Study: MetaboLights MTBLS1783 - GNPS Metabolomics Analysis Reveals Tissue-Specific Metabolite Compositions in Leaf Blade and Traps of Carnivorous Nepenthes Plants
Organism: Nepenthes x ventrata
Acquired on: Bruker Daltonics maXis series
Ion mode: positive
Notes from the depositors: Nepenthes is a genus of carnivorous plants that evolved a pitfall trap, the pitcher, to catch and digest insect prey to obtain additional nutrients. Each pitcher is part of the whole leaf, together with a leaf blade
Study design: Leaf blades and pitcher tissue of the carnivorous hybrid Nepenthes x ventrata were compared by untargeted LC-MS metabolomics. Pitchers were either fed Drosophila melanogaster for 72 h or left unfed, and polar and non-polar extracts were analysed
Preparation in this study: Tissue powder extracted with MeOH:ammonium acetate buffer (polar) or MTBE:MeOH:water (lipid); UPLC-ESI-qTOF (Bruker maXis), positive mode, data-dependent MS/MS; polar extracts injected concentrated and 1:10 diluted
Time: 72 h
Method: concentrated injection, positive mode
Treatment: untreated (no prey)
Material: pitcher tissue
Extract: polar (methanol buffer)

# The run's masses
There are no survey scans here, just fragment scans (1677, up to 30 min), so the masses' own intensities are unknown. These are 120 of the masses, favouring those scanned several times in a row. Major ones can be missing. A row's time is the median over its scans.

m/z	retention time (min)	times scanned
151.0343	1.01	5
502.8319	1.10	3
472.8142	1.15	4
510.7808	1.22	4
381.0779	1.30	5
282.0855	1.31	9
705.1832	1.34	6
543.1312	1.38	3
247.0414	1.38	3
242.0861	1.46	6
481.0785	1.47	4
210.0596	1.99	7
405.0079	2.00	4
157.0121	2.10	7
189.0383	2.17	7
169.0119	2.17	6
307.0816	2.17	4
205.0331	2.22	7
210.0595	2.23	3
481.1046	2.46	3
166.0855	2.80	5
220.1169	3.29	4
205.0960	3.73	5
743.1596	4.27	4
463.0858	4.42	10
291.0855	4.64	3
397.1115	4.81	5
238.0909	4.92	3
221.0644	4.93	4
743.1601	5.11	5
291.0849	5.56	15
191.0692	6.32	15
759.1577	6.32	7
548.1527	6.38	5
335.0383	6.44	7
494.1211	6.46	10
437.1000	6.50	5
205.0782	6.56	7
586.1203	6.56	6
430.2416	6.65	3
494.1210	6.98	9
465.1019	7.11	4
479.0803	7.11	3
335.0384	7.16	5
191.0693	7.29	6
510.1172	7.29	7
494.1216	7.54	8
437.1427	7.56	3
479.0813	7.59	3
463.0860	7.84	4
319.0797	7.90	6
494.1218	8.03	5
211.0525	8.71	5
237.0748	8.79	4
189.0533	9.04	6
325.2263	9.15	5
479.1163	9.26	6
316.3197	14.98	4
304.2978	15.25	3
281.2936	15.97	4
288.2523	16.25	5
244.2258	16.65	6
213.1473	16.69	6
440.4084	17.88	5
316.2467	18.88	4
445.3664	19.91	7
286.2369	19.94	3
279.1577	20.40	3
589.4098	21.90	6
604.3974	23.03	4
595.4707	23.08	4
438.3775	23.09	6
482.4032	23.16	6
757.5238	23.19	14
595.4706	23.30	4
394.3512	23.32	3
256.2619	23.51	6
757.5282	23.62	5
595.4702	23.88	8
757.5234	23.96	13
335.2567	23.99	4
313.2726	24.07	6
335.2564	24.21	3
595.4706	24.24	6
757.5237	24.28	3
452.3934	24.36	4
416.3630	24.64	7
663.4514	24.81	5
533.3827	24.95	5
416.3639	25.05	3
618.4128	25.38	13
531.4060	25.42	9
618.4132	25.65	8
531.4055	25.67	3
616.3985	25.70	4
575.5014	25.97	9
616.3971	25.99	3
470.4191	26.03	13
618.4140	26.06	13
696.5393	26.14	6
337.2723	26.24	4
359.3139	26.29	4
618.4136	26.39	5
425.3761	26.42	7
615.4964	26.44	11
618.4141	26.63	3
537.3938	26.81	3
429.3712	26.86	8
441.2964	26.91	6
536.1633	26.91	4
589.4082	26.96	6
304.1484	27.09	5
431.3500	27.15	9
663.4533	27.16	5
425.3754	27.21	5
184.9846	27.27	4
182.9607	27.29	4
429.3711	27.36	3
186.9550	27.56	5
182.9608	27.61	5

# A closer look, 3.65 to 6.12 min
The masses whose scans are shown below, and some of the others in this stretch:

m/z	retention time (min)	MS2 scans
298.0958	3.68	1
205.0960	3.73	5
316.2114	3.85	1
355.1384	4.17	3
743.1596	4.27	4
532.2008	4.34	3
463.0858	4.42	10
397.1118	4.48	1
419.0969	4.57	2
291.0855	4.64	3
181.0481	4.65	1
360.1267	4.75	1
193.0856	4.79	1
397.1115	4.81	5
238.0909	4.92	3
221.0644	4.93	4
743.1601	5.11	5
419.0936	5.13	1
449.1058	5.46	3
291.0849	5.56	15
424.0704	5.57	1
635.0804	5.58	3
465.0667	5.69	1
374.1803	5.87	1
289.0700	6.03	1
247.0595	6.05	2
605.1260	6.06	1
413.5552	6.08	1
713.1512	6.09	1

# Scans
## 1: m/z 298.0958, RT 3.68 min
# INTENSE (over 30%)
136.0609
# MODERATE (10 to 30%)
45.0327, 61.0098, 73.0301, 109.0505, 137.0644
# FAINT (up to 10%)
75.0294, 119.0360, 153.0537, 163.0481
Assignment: Peaks explained: 136.0609 C5H6N5+, 61.0098 C2H5S+. Formula C11H15N5O3S, ion [M+H]+. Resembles 5'-methylthioadenosine (CSCC1OC(n2cnc3c(N)ncnc32)C(O)C1O) but not peak for peak; possibly an isomer. Belongs to 5-deoxyribonucleosides.

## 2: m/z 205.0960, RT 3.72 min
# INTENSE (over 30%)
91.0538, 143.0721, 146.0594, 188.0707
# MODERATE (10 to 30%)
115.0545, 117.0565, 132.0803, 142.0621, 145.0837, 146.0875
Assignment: Formula C11H12N2O2, ion [M+H]+. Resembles Tryptophan (c12ccccc1c(CC(N)C(=O)O)c[nH]2) but not peak for peak; possibly an isomer. Compound class: Organoheterocyclic compounds / Indoles and derivatives.

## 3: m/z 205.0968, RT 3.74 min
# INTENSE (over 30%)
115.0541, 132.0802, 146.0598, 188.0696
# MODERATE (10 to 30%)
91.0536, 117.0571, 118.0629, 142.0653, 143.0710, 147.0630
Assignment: The precursor loses H3N (ammonia) to 188.0696. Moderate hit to Tryptophan, NC(Cc1c[nH]c2ccccc12)C(=O)O; C11H12N2O2 as [M+H]+. The formula is firmer than the structure. Class: Indoles and derivatives.

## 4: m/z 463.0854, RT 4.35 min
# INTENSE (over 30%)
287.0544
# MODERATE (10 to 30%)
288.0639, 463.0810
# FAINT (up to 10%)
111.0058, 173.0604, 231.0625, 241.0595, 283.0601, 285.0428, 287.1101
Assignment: Ion formula C21H19O12+; adduct and structure open. Likely class: Flavonoids.
Structure candidates, most likely first:
- O=C(O)C1OC(Oc2cc3c(O)cc(O)cc3[o+]c2-c2ccc(O)c(O)c2)C(O)C(O)C1O as [M]+ (0.10)
- O=C(O)C1OC(Oc2cc(O)c3cc(O)c(-c4ccc(O)c(O)c4)[o+]c3c2)C(O)C(O)C1O as [M]+ (0.05)
- Luteolin 7-glucuronide, O=C(O)C1OC(Oc2cc(O)c3c(=O)cc(-c4ccc(O)c(O)c4)oc3c2)C(O)C(O)C1O as [M+H]+ (0.04)
- none of these (0.81)

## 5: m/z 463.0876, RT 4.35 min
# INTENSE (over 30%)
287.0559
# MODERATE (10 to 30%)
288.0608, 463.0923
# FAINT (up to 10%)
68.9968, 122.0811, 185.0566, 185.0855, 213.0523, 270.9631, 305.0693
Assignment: Ion formula C21H19O12+; adduct and structure open. Likely class: Flavonoids.
Structure candidates, most likely first:
- O=C(O)C1OC(Oc2cc3c(O)cc(O)cc3[o+]c2-c2ccc(O)c(O)c2)C(O)C(O)C1O as [M]+ (0.10)
- O=C(O)C1OC(Oc2cc(O)c3cc(O)c(-c4ccc(O)c(O)c4)[o+]c3c2)C(O)C(O)C1O as [M]+ (0.05)
- Luteolin 7-glucuronide, O=C(O)C1OC(Oc2cc(O)c3c(=O)cc(-c4ccc(O)c(O)c4)oc3c2)C(O)C(O)C1O as [M+H]+ (0.04)
- none of these (0.81)

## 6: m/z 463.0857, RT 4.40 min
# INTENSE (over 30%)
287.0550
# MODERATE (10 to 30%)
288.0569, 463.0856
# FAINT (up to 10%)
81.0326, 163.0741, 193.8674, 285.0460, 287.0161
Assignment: Ion formula C21H19O12+; adduct and structure open. Likely class: Flavonoids.
Structure candidates, most likely first:
- O=C(O)C1OC(Oc2cc3c(O)cc(O)cc3[o+]c2-c2ccc(O)c(O)c2)C(O)C(O)C1O as [M]+ (0.10)
- O=C(O)C1OC(Oc2cc(O)c3cc(O)c(-c4ccc(O)c(O)c4)[o+]c3c2)C(O)C(O)C1O as [M]+ (0.05)
- Luteolin 7-glucuronide, O=C(O)C1OC(Oc2cc(O)c3c(=O)cc(-c4ccc(O)c(O)c4)oc3c2)C(O)C(O)C1O as [M+H]+ (0.04)
- none of these (0.81)

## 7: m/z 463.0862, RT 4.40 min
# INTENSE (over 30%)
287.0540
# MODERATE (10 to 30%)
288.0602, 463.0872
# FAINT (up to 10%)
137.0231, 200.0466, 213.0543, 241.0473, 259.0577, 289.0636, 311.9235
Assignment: Ion formula C21H19O12+; adduct and structure open.
Structure candidates, most likely first:
- O=C(O)C1OC(Oc2cc3c(O)cc(O)cc3[o+]c2-c2ccc(O)c(O)c2)C(O)C(O)C1O as [M]+ (0.10)
- O=C(O)C1OC(Oc2cc(O)c3cc(O)c(-c4ccc(O)c(O)c4)[o+]c3c2)C(O)C(O)C1O as [M]+ (0.05)
- Luteolin 7-glucuronide, O=C(O)C1OC(Oc2cc(O)c3c(=O)cc(-c4ccc(O)c(O)c4)oc3c2)C(O)C(O)C1O as [M+H]+ (0.04)
- none of these (0.81)

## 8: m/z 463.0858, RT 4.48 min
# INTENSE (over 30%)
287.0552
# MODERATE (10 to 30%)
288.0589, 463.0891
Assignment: Ion formula C21H19O12+; adduct and structure open. Likely class: Flavonoids.
Structure candidates, most likely first:
- O=C(O)C1OC(Oc2cc3c(O)cc(O)cc3[o+]c2-c2ccc(O)c(O)c2)C(O)C(O)C1O as [M]+ (0.10)
- O=C(O)C1OC(Oc2cc(O)c3cc(O)c(-c4ccc(O)c(O)c4)[o+]c3c2)C(O)C(O)C1O as [M]+ (0.05)
- Luteolin 7-glucuronide, O=C(O)C1OC(Oc2cc(O)c3c(=O)cc(-c4ccc(O)c(O)c4)oc3c2)C(O)C(O)C1O as [M+H]+ (0.04)
- none of these (0.81)

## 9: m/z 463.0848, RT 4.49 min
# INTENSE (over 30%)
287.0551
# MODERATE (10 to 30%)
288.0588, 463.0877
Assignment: Ion formula C21H19O12+; adduct and structure open.
Structure candidates, most likely first:
- O=C(O)C1OC(Oc2cc3c(O)cc(O)cc3[o+]c2-c2ccc(O)c(O)c2)C(O)C(O)C1O as [M]+ (0.10)
- O=C(O)C1OC(Oc2cc(O)c3cc(O)c(-c4ccc(O)c(O)c4)[o+]c3c2)C(O)C(O)C1O as [M]+ (0.05)
- Luteolin 7-glucuronide, O=C(O)C1OC(Oc2cc(O)c3c(=O)cc(-c4ccc(O)c(O)c4)oc3c2)C(O)C(O)C1O as [M+H]+ (0.04)
- none of these (0.81)

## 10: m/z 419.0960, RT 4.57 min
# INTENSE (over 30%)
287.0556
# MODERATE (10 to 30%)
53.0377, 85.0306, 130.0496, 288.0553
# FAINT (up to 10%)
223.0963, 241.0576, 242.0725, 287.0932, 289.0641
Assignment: Assigned product ions: 287.0556 C15H11O6+, 223.0963 C12H15O4+, 53.0377 C4H5+. Ion formula C20H19O10+; adduct and structure open. Likely class: Flavonoids.

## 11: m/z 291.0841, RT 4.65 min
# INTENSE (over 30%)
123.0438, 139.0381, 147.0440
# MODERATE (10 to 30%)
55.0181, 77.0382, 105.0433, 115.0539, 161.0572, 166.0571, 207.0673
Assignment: Assigned product ions: 147.0440 C9H7O2+, 139.0381 C7H7O3+, 123.0438 C7H7O2+. Level 3: C15H14O6 | [M+H]+ | epicatechin or isomer | c1c(O)cc2c(c1O)CC(O)C(c1ccc(O)c(O)c1)O2 The spectrum does not separate it from 3`,4,4`,5,7-Pentahydroxyflavan (Oc1cc(O)c2c(c1)OC(c1ccc(O)c(O)c1)CC2O).

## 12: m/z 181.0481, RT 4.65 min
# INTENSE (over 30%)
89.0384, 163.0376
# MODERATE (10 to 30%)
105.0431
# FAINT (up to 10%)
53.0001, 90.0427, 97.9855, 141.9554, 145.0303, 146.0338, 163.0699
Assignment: Likely formula C9H8O4 ([M+H]+, ion C9H9O4+).
Structure candidates for C9H8O4 [M+H]+, most likely first:
- Caffeic acid, O=C(O)C=Cc1ccc(O)c(O)c1 (0.39)
- none of these (0.61)

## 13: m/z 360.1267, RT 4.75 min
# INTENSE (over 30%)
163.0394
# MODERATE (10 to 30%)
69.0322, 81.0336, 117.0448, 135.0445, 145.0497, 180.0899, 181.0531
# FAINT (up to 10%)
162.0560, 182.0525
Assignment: Assigned ions: 163.0394 C9H7O3+, 145.0497 C6H9O4+, 135.0445 C8H7O2+. Likely formula C15H18O9 ([M+NH4]+, ion C15H22NO9+).
Structure candidates for C15H18O9 [M+NH4]+, most likely first:
- Caffeic acid hexoside, O=C(C=Cc1ccc(O)c(O)c1)OC1OC(CO)C(O)C(O)C1O (0.29)
- none of these (0.71)

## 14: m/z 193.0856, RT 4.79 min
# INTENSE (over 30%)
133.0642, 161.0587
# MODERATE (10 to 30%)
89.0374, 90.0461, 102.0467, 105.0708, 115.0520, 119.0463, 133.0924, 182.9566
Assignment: Precursor loses C2H4O2 to 133.0642. Assigned ions: 161.0587 C10H9O2+, 133.0642 C9H9O+. Likely formula C11H12O3 ([M+H]+, ion C11H13O3+). Likely class: Cinnamic acids and derivatives.
Structure candidates, most likely first:
- methyl 4-methoxycinnamate, COC(=O)C=Cc1ccc(OC)cc1 as [M+H]+ (0.25)
- Sinapyl alcohol, COc1cc(C=CCO)cc(OC)c1O as [M+H-H2O]+ (0.04)
- none of these (0.71)

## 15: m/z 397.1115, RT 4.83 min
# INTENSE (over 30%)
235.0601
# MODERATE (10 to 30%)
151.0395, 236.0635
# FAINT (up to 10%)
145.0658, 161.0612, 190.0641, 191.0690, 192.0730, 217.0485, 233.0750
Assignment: Likely formula C18H20O10 ([M+H]+, ion C18H21O10+).
Structure candidates for C18H20O10 [M+H]+, most likely first:
- Cc1cc(OC2OC(CO)C(O)C(O)C2O)cc2oc(CC(=O)O)cc(=O)c12 (in silico) (0.09)
- Cc1cc(O)cc2oc(CC(=O)OC3OC(CO)C(O)C(O)C3O)cc(=O)c12 (in silico) (0.03)
- none of these (0.88)

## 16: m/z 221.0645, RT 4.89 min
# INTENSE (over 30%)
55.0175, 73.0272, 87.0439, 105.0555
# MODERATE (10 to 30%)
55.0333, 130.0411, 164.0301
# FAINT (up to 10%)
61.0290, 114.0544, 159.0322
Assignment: Ion formula C8H13O7+; adduct and structure open. This ion alone may not settle the call.

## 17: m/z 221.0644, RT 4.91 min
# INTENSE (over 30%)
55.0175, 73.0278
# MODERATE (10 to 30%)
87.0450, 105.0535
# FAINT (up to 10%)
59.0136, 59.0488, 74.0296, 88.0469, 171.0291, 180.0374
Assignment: Likely formula C8H12O7 ([M+H]+, ion C8H13O7+).

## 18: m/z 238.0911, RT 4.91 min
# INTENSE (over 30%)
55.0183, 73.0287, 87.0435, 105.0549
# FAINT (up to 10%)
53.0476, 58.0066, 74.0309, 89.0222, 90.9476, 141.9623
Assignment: Elutes with scan 17, and together they fit one molecule, C8H12O7, as [M+H]+ there and [M+NH4]+ here. So this ion is probably C8H16NO7+.

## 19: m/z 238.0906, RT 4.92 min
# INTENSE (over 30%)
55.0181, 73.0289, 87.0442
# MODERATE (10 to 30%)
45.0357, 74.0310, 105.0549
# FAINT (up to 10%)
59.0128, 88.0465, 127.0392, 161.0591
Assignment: Appears at about the same time as scan 17, and together they fit one molecule, C8H12O7, as [M+H]+ there and [M+NH4]+ here. The ion is then C8H16NO7+.

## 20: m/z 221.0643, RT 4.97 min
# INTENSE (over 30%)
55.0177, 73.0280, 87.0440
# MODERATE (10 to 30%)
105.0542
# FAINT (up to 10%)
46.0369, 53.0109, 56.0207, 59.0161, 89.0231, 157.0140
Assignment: Likely formula C8H12O7 ([M+H]+, ion C8H13O7+).

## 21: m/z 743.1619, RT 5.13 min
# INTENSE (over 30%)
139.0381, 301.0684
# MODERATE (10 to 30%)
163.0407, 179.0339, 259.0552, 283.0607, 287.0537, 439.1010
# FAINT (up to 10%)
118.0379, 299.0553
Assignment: Tentative composition C35H35O16S+. This scan alone may not settle the call.

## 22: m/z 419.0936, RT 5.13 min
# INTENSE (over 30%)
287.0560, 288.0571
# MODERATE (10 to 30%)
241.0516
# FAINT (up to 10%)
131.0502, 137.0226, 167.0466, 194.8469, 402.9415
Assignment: Ion formula C20H19O10+; adduct and structure open. Likely class: Flavonoids. This scan alone may not settle the call.

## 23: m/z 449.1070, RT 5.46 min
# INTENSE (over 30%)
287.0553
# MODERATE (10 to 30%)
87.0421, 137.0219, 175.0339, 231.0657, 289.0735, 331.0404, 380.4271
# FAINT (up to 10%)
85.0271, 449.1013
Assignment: Assigned product ions: 287.0553 C15H11O6+, 231.0657 C13H11O4+. Ion formula C21H21O11+; adduct and structure open. Likely class: Flavonoids.

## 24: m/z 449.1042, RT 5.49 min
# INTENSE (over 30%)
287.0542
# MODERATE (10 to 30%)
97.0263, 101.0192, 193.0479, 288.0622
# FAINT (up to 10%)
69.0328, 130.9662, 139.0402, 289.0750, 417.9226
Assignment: Ion formula C21H21O11+; adduct and structure open.

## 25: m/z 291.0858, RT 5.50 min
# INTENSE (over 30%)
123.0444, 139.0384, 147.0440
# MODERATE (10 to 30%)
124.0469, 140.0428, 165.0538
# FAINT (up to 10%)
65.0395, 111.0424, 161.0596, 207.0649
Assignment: Assigned ions: 139.0384 C7H7O3+, 123.0444 C7H7O2+. C15H14O6, [M+H]+: epicatechin or an isomer (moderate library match). O1c2cc(O)cc(O)c2CC(O)C1c1ccc(O)c(O)c1 Could also be 3`,4,4`,5,7-Pentahydroxyflavan (Oc1cc(O)c2c(c1)OC(c1ccc(O)c(O)c1)CC2O). Class: Phenylpropanoids and polyketides > Flavonoids.

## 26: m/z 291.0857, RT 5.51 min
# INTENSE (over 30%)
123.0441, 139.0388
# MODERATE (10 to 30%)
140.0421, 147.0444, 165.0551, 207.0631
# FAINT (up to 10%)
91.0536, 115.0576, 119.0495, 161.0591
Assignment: Fragment formulas: 139.0388 C7H7O3+, 123.0441 C7H7O2+. Putatively epicatechin (C15H14O6, [M+H]+): Oc1cc(O)c2c(c1)OC(c1ccc(O)c(O)c1)C(O)C2 Ambiguous: 3`,4,4`,5,7-Pentahydroxyflavan (Oc1cc(O)c2c(c1)OC(c1ccc(O)c(O)c1)CC2O) fits too.

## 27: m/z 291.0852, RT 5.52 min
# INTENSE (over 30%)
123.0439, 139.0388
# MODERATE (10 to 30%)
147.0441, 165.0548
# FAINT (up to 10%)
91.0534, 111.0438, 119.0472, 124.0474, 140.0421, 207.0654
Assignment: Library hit: epicatechin; C15H14O6; [M+H]+; Oc1cc(O)c2c(c1)OC(c1ccc(O)c(O)c1)C(O)C2. The isomer 3`,4,4`,5,7-Pentahydroxyflavan (Oc1cc(O)c2c(c1)OC(c1ccc(O)c(O)c1)CC2O) fits about as well. Class: Phenylpropanoids and polyketides > Flavonoids.

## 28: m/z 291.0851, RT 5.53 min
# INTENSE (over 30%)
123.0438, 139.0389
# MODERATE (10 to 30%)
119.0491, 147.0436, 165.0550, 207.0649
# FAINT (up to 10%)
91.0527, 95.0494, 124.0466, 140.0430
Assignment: [M+H]+, C15H14O6, Oc1cc(O)c2c(c1)OC(c1ccc(O)c(O)c1)C(O)C2, epicatechin [level 2] The spectrum does not separate it from 3`,4,4`,5,7-Pentahydroxyflavan (Oc1cc(O)c2c(c1)OC(c1ccc(O)c(O)c1)CC2O).

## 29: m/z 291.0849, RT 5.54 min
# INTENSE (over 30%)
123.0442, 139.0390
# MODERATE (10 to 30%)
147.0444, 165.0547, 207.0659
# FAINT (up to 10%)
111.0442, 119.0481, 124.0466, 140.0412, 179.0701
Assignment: C15H14O6, seen as [M+H]+. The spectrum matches epicatechin, Oc1cc(O)c2c(c1)OC(c1ccc(O)c(O)c1)C(O)C2 (MSI level 2). Ambiguous: 3`,4,4`,5,7-Pentahydroxyflavan (Oc1cc(O)c2c(c1)OC(c1ccc(O)c(O)c1)CC2O) fits too. Belongs to Phenylpropanoids and polyketides / Flavonoids.

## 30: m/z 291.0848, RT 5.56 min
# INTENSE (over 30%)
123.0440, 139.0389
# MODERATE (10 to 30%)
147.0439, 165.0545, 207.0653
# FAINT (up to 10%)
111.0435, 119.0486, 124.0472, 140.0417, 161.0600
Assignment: Level 2: epicatechin | C15H14O6 | [M+H]+ | Oc1cc(O)c2c(c1)OC(c1ccc(O)c(O)c1)C(O)C2 Ambiguous: 3`,4,4`,5,7-Pentahydroxyflavan (Oc1cc(O)c2c(c1)OC(c1ccc(O)c(O)c1)CC2O) fits too.

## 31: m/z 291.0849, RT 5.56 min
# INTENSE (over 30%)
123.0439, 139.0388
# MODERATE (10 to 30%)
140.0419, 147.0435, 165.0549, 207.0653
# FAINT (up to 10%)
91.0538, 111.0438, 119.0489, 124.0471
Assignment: Level 2: epicatechin | C15H14O6 | [M+H]+ | Oc1cc(O)c2c(c1)OC(c1ccc(O)c(O)c1)C(O)C2 Ambiguous: 3`,4,4`,5,7-Pentahydroxyflavan (Oc1cc(O)c2c(c1)OC(c1ccc(O)c(O)c1)CC2O) fits too. Compound class: Phenylpropanoids and polyketides / Flavonoids.

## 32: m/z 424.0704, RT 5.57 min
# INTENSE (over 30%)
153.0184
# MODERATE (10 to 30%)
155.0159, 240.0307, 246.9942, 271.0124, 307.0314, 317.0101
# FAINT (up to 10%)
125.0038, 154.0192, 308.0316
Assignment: Tentative composition C20H20Cl2NO5+. This scan alone may not settle the call.

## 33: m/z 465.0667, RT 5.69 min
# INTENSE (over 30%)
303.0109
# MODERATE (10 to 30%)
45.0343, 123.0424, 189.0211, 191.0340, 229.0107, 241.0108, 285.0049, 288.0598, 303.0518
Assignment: Precursor loses C6H12O6 to 285.0049. By mass alone: 45.0343 C2H5O+.

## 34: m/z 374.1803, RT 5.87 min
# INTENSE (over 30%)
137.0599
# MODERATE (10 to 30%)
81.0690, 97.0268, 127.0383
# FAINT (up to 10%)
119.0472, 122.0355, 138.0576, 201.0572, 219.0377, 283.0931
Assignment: Tentatively Zingerone I(2)-glucopyranoside, COc1cc(CCC(C)=O)ccc1OC1OC(CO)C(O)C(O)C1O or a related isomer (C17H24O8, [M+NH4]+). Likely class: Organooxygen compounds. This scan alone may not settle the call.

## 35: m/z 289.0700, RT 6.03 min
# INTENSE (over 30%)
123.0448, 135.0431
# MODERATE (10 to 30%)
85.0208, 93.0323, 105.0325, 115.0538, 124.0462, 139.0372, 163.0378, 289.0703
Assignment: Fragment formulas: 163.0378 C9H7O3+, 135.0431 C8H7O2+, 123.0448 C7H7O2+. Ion formula C15H13O6+; adduct and structure open.
Structure candidates for C15H12O6 [M+H]+, most likely first:
- O=C1c2cc(O)cc(O)c2OCC1c1ccc(O)c(O)c1 (0.07)
- CC1(c2ccc(O)c(O)c2)Oc2cc(O)cc(O)c2C1=O (0.05)
- Dalbergioidin, O=C1c2c(O)cc(O)cc2OCC1c1ccc(O)cc1O (0.04)
- none of these (0.84)

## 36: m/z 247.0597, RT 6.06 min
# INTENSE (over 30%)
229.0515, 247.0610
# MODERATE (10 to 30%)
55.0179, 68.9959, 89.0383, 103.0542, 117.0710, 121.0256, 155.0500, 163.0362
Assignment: Assigned ions: 103.0542 C8H7+, 89.0383 C7H5+, 55.0179 C3H3O+. Ion formula C13H11O5+; adduct and structure open.

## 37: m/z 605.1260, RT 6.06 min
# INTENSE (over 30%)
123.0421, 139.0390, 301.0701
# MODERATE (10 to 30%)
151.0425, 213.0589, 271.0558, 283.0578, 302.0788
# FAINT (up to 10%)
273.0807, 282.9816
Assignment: Likely formula C31H24O13 ([M+H]+, ion C31H25O13+). This scan alone may not settle the call.

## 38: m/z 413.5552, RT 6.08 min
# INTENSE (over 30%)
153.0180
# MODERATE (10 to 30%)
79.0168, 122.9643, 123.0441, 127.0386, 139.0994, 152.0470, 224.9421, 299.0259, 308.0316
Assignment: By mass alone: 123.0441 C7H7O2+, 79.0168 C5H3O+.

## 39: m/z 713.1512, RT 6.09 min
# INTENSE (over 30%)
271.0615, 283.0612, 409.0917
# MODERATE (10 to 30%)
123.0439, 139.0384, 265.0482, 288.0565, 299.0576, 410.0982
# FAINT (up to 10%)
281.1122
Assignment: Likely formula C37H28O15 ([M+H]+, ion C37H29O15+).

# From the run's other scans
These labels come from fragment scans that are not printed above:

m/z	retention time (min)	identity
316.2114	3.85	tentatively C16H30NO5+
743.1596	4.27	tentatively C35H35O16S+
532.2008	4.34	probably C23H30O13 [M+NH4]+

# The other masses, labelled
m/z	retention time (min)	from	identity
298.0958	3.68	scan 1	tentatively 5'-methylthioadenosine or an isomer, C11H15N5O3S [M+H]+
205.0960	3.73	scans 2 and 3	tentatively Tryptophan or an isomer, C11H12N2O2 [M+H]+
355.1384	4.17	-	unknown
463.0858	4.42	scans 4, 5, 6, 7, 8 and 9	C21H19O12+
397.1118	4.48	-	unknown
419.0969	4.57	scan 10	C20H19O10+
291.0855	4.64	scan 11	tentatively epicatechin or an isomer, C15H14O6 [M+H]+
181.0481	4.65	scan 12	probably C9H8O4 [M+H]+
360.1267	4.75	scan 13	probably C15H18O9 [M+NH4]+
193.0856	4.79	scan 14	probably C11H12O3 [M+H]+
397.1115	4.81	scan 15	probably C18H20O10 [M+H]+
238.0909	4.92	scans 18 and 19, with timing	probably [M+NH4]+ of the molecule that gives 221.0644 (C8H12O7)
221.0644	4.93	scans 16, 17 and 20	probably C8H12O7 [M+H]+
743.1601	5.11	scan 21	tentatively C35H35O16S+
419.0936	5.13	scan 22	probably C20H19O10+
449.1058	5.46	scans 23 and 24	C21H21O11+
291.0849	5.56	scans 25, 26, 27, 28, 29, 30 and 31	putatively epicatechin or an isomer, C15H14O6 [M+H]+
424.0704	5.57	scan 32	tentatively C20H20Cl2NO5+
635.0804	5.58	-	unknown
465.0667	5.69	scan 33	unknown
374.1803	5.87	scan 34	tentatively Zingerone I(2)-glucopyranoside or an isomer, C17H24O8 [M+NH4]+
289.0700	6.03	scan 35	C15H13O6+
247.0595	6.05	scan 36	probably C13H11O5+
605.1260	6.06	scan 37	probably C31H24O13 [M+H]+
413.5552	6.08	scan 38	unknown
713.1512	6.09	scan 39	probably C37H28O15 [M+H]+

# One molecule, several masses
- At 4.93 min, 2 masses probably come from one molecule, C8H12O7: 221.0644 [M+H]+ and 238.0909 [M+NH4]+.